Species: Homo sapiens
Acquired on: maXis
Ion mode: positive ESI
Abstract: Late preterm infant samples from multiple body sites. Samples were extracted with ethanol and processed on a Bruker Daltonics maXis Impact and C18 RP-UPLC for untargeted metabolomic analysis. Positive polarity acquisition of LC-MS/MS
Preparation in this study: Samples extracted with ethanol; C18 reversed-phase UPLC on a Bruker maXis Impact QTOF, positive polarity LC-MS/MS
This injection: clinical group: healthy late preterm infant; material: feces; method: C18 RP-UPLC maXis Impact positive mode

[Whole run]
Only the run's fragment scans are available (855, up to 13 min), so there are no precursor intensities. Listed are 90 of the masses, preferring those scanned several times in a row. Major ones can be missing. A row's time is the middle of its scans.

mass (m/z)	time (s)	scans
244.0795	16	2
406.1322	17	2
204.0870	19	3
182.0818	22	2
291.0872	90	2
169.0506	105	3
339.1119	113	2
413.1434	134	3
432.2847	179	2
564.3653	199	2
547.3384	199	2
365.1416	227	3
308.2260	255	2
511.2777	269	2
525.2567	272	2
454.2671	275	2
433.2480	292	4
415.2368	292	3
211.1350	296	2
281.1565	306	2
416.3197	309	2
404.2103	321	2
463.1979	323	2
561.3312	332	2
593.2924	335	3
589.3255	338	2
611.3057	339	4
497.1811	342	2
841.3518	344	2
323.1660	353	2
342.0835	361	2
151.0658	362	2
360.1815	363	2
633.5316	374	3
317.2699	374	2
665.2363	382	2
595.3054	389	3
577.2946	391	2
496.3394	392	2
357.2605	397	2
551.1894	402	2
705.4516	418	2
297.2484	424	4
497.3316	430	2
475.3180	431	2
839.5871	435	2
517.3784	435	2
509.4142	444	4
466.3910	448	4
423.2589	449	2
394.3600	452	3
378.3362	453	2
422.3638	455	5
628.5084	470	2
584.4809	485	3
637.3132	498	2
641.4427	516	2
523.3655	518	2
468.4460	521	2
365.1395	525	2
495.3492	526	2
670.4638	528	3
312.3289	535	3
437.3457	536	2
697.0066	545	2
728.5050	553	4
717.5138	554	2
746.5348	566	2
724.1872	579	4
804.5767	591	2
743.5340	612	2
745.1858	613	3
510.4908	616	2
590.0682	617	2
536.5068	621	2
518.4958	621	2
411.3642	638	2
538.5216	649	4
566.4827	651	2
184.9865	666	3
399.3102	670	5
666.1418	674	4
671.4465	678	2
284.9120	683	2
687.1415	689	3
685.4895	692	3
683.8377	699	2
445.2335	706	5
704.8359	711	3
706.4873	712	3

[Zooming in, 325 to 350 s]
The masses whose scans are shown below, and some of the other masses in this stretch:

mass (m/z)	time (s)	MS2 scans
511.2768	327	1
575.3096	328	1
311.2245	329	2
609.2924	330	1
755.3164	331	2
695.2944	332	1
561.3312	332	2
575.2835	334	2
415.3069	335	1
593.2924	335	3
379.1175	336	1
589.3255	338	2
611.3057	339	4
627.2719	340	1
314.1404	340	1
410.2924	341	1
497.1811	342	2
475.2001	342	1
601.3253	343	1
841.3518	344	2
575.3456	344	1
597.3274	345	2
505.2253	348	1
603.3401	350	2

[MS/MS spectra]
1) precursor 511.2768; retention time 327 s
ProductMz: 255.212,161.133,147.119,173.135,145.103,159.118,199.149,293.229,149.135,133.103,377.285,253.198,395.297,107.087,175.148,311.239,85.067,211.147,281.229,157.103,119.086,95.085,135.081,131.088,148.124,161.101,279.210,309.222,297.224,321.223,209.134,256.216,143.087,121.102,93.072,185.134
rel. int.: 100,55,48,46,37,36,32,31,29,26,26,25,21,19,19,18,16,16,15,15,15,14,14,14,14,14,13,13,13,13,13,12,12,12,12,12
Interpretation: Low-mass fragments fit 159.118 C12H15+, 157.103 C12H13+, 145.103 C11H13+, 143.087 C11H11+, 121.102 C9H13+, 107.087 C8H11+.

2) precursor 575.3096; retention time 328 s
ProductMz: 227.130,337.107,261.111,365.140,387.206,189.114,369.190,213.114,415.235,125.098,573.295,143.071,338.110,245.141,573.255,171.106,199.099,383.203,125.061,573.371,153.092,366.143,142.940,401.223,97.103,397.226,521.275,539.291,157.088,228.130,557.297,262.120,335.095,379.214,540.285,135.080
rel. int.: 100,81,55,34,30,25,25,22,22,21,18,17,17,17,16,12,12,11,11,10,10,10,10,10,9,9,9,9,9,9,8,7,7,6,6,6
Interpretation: Tentative composition C28H47O12+.
Peak formulas, by exact mass:
557.297 = C28H45O11+ (loss of H2O)
539.291 = C28H43O10+ (loss of 2 H2O)
521.275 = C28H41O9+ (loss of 3 H2O)
415.235 = C21H35O8+
401.223 = C20H33O8+
397.226 = C21H33O7+
387.206 = C19H31O8+
379.214 = C21H31O6+
369.190 = C19H29O7+
245.141 = C12H21O5+
227.130 = C12H19O4+
213.114 = C11H17O4+
199.099 = C10H15O4+
189.114 = C9H17O4+
157.088 = C8H13O3+
153.092 = C9H13O2+
143.071 = C7H11O3+
135.080 = C9H11O+
125.098 = C8H13O+
125.061 = C7H9O2+
97.103 = C7H13+

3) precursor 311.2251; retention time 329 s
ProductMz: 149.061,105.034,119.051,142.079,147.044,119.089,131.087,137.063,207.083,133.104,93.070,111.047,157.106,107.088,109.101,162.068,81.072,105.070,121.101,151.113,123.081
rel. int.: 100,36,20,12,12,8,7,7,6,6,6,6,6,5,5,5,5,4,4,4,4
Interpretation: Ion formula C18H31O4+; adduct and structure open. Confidence 0.99.
Peak formulas, by exact mass:
151.113 = C10H15O+
149.061 = C9H9O2+
147.044 = C9H7O2+
131.087 = C10H11+
123.081 = C8H11O+
121.101 = C9H13+
119.051 = C8H7O+
109.101 = C8H13+
105.070 = C8H9+
105.034 = C7H5O+
93.070 = C7H9+
81.072 = C6H9+

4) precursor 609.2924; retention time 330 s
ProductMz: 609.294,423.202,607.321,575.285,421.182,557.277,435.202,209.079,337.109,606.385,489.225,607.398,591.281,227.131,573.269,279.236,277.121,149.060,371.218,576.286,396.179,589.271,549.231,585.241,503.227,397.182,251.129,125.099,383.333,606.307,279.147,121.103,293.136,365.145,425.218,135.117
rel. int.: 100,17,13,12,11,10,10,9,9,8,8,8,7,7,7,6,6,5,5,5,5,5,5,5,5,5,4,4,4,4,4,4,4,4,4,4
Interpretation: Precursor loses H2O to 591.281, 2 H2O to 573.269. Low-mass fragments fit 121.103 C9H13+.

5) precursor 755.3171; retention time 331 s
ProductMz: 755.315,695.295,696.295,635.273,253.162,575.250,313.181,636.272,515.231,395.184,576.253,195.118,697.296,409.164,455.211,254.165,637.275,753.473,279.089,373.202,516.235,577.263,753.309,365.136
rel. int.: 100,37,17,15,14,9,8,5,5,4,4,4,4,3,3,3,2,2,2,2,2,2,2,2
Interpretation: Tentative composition C34H52NaO17+. Confidence 0.67.
Peak formulas, by exact mass:
755.315 = C34H52NaO17+ (precursor)
575.250 = C28H40NaO11+
279.089 = C14H15O6+
253.162 = C18H21O+
195.118 = C15H15+

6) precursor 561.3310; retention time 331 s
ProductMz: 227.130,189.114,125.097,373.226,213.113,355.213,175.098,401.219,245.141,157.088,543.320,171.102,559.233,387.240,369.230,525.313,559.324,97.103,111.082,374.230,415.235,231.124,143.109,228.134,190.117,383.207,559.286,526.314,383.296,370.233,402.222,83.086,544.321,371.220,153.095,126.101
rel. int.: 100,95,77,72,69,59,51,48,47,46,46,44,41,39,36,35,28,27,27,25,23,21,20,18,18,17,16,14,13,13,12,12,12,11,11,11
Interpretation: Tentative composition C28H49O11+.
Peak formulas, by exact mass:
543.320 = C28H47O10+ (loss of H2O)
525.313 = C28H45O9+ (loss of 2 H2O)
415.235 = C21H35O8+
401.219 = C20H33O8+
387.240 = C20H35O7+
383.296 = C26H39O2+
383.207 = C20H31O7+
373.226 = C19H33O7+
369.230 = C20H33O6+
355.213 = C19H31O6+
245.141 = C12H21O5+
231.124 = C11H19O5+
227.130 = C12H19O4+
213.113 = C11H17O4+
189.114 = C9H17O4+
175.098 = C8H15O4+
171.102 = C9H15O3+
157.088 = C8H13O3+
143.109 = C8H15O2+
125.097 = C8H13O+
111.082 = C7H11O+
97.103 = C7H13+
83.086 = C6H11+

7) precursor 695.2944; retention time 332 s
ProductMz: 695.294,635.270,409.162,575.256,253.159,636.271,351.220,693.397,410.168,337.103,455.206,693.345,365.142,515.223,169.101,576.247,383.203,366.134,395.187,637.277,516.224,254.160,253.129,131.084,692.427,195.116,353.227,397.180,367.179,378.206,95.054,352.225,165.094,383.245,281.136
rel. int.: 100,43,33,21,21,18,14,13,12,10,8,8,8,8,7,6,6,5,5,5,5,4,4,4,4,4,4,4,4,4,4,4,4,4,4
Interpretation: Ion C32H48NaO15+, likely [M+Na]+ of C32H48O15; structure open. A better scan would help confirm this. Confidence 0.75.
Peak formulas, by exact mass:
695.294 = C32H48NaO15+ (precursor)
635.270 = C30H44NaO13+ (loss of C2H4O2)
575.256 = C30H39O11+
455.206 = C24H32NaO7+
409.162 = C22H26NaO6+
395.187 = C22H28NaO5+
383.203 = C18H32NaO7+
367.179 = C19H27O7+
253.129 = C10H21O7+

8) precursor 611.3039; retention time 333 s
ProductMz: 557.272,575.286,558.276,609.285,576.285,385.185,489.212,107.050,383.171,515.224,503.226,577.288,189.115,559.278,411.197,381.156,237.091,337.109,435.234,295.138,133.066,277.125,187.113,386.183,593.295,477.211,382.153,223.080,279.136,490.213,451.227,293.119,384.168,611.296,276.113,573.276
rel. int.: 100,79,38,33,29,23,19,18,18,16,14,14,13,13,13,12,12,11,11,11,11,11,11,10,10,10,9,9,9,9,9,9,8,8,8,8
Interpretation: Tentative composition C29H48NaO12+.
Peak formulas, by exact mass:
593.295 = C29H46NaO11+ (loss of H2O)
477.211 = C23H34NaO9+
337.109 = C11H22NaO10+
295.138 = C12H23O8+
189.115 = C9H17O4+
187.113 = C13H15O+
133.066 = C9H9O+
107.050 = C7H7O+

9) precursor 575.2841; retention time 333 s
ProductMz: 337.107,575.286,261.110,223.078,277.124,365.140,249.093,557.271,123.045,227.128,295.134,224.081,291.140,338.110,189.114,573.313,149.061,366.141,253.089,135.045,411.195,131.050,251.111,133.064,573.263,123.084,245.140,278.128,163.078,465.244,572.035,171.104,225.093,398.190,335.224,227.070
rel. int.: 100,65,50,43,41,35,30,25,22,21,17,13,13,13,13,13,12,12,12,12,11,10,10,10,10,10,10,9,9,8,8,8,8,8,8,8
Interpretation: Unassigned.

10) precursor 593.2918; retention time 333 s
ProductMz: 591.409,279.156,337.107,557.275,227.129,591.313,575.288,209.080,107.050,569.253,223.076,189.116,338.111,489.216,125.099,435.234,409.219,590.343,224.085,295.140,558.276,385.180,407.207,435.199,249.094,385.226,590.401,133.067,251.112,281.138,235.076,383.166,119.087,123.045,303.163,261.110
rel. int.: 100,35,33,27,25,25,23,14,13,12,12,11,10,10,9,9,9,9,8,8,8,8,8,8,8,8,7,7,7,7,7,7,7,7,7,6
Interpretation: Precursor loses 2 H2O to 557.275. Low-mass fragments fit 119.087 C9H11+.

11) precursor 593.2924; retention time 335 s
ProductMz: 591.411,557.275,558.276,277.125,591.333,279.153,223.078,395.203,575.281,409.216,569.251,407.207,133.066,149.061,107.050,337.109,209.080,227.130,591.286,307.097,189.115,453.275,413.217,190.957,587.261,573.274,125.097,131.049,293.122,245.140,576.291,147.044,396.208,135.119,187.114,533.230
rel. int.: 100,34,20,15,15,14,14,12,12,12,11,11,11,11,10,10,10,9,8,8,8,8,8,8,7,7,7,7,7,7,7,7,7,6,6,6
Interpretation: Precursor loses H2O to 575.281, 2 H2O to 557.275. Low-mass fragments fit 135.119 C10H15+.

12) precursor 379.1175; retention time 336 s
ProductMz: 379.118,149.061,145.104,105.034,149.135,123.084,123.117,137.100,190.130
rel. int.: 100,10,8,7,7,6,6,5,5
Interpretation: Tentative composition C20H20NaO6+. A better scan would help confirm this.

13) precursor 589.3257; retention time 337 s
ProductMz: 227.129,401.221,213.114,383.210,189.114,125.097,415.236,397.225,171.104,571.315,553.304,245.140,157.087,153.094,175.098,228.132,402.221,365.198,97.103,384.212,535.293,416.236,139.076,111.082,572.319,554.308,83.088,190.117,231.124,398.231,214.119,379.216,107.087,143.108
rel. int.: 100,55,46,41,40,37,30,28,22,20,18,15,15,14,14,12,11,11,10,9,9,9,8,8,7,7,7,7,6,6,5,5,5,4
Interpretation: Tentative composition C29H49O12+.
Peak formulas, by exact mass:
571.315 = C29H47O11+ (loss of H2O)
553.304 = C29H45O10+ (loss of 2 H2O)
535.293 = C29H43O9+ (loss of 3 H2O)
415.236 = C21H35O8+
401.221 = C20H33O8+
397.225 = C21H33O7+
383.210 = C20H31O7+
379.216 = C21H31O6+
365.198 = C20H29O6+
245.140 = C12H21O5+
231.124 = C11H19O5+
227.129 = C12H19O4+
213.114 = C11H17O4+
189.114 = C9H17O4+
175.098 = C8H15O4+
171.104 = C9H15O3+
157.087 = C8H13O3+
143.108 = C8H15O2+
139.076 = C8H11O2+
125.097 = C8H13O+
111.082 = C7H11O+
107.087 = C8H11+
97.103 = C7H13+

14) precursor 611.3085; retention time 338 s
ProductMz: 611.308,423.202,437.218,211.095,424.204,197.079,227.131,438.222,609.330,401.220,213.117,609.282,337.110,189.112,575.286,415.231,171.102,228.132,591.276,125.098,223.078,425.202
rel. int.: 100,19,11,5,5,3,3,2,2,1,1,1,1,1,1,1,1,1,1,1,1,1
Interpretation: Tentative composition C29H48NaO12+.
Peak formulas, by exact mass:
611.308 = C29H48NaO12+ (precursor)
337.110 = C11H22NaO10+
227.131 = C12H19O4+
223.078 = C15H11O2+
211.095 = C9H16NaO4+
197.079 = C8H14NaO4+
189.112 = C9H17O4+
125.098 = C8H13O+

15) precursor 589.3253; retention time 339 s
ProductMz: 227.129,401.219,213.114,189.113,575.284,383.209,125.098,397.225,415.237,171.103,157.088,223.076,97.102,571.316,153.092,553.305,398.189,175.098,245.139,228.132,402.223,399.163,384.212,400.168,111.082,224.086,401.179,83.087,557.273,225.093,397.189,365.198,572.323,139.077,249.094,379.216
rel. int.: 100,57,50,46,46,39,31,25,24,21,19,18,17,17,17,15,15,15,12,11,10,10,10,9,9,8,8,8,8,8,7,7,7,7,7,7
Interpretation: Tentative composition C29H49O12+.
Peak formulas, by exact mass:
571.316 = C29H47O11+ (loss of H2O)
553.305 = C29H45O10+ (loss of 2 H2O)
415.237 = C21H35O8+
401.219 = C20H33O8+
397.225 = C21H33O7+
397.189 = C20H29O8+
383.209 = C20H31O7+
379.216 = C21H31O6+
365.198 = C20H29O6+
249.094 = C17H13O2+
245.139 = C12H21O5+
227.129 = C12H19O4+
225.093 = C15H13O2+
223.076 = C15H11O2+
213.114 = C11H17O4+
189.113 = C9H17O4+
175.098 = C8H15O4+
171.103 = C9H15O3+
157.088 = C8H13O3+
153.092 = C9H13O2+
139.077 = C8H11O2+
125.098 = C8H13O+
111.082 = C7H11O+
97.102 = C7H13+
83.087 = C6H11+

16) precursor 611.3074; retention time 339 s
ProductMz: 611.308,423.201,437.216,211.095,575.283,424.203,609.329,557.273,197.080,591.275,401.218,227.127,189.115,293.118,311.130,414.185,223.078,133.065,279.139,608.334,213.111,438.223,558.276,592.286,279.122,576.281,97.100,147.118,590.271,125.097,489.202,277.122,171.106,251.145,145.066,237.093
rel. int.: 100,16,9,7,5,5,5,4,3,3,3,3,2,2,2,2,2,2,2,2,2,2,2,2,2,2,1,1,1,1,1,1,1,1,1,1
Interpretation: Tentative composition C29H48NaO12+.
Peak formulas, by exact mass:
611.308 = C29H48NaO12+ (precursor)
237.093 = C16H13O2+
223.078 = C15H11O2+
213.111 = C9H18NaO4+
211.095 = C9H16NaO4+
189.115 = C9H17O4+
147.118 = C11H15+
145.066 = C10H9O+
133.065 = C9H9O+
125.097 = C8H13O+

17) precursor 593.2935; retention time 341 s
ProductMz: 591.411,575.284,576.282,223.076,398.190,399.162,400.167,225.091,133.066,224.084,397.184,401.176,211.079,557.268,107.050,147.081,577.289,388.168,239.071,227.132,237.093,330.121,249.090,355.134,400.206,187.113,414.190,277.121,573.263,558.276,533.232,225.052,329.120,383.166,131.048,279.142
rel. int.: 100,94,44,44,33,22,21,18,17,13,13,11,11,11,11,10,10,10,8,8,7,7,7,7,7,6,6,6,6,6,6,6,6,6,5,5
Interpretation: Ion formula C29H46NaO11+; adduct and structure open. This ion alone may not settle the call. Confidence 0.92.
Peak formulas, by exact mass:
575.284 = C29H44NaO10+ (loss of H2O)
399.162 = C17H28NaO9+
329.120 = C13H22NaO8+
279.142 = C19H19O2+
237.093 = C16H13O2+
225.052 = C12H10NaO3+
211.079 = C14H11O2+
187.113 = C13H15O+
147.081 = C10H11O+
133.066 = C9H9O+
131.048 = C7H8NaO+
107.050 = C7H7O+

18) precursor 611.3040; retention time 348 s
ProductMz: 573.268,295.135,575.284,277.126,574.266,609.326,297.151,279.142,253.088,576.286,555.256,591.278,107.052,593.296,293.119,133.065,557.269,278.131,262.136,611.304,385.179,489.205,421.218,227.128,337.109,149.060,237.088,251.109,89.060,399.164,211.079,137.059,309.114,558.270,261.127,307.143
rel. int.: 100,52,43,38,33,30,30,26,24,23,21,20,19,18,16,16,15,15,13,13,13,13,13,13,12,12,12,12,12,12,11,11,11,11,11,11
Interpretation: Tentative composition C29H48NaO12+. A better scan would help confirm this. Confidence 0.83.
Peak formulas, by exact mass:
611.304 = C29H48NaO12+ (precursor)
593.296 = C29H46NaO11+ (loss of H2O)
337.109 = C11H22NaO10+
307.143 = C13H23O8+
279.142 = C19H19O2+
253.088 = C16H13O3+
251.109 = C17H15O2+
149.060 = C9H9O2+
133.065 = C9H9O+
89.060 = C4H9O2+

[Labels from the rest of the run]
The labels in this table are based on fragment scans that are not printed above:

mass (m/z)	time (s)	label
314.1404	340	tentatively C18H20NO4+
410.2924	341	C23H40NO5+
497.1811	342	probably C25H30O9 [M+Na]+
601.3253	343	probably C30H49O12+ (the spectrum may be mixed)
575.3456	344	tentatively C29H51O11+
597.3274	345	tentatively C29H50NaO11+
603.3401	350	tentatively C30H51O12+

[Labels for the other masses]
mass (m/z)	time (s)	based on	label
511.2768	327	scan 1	not assigned
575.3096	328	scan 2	tentatively C28H47O12+
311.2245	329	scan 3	C18H31O4+
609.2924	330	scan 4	not assigned
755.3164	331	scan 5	tentatively C34H52NaO17+
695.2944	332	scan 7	probably C32H48O15 [M+Na]+
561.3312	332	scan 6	tentatively C28H49O11+
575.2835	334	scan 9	not assigned
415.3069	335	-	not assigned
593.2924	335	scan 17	probably C29H46NaO11+
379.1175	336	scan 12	tentatively C20H20NaO6+
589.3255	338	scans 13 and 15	tentatively C29H49O12+
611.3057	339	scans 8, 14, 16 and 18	tentatively C29H48NaO12+
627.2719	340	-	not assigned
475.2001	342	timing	probably [M+H]+ of the molecule that gives 497.1811 (C25H30O9)
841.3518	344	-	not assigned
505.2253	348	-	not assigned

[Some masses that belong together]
- At 342 s, 2 masses probably come from one molecule, C25H30O9: 497.1811 [M+Na]+ and 475.2001 [M+H]+.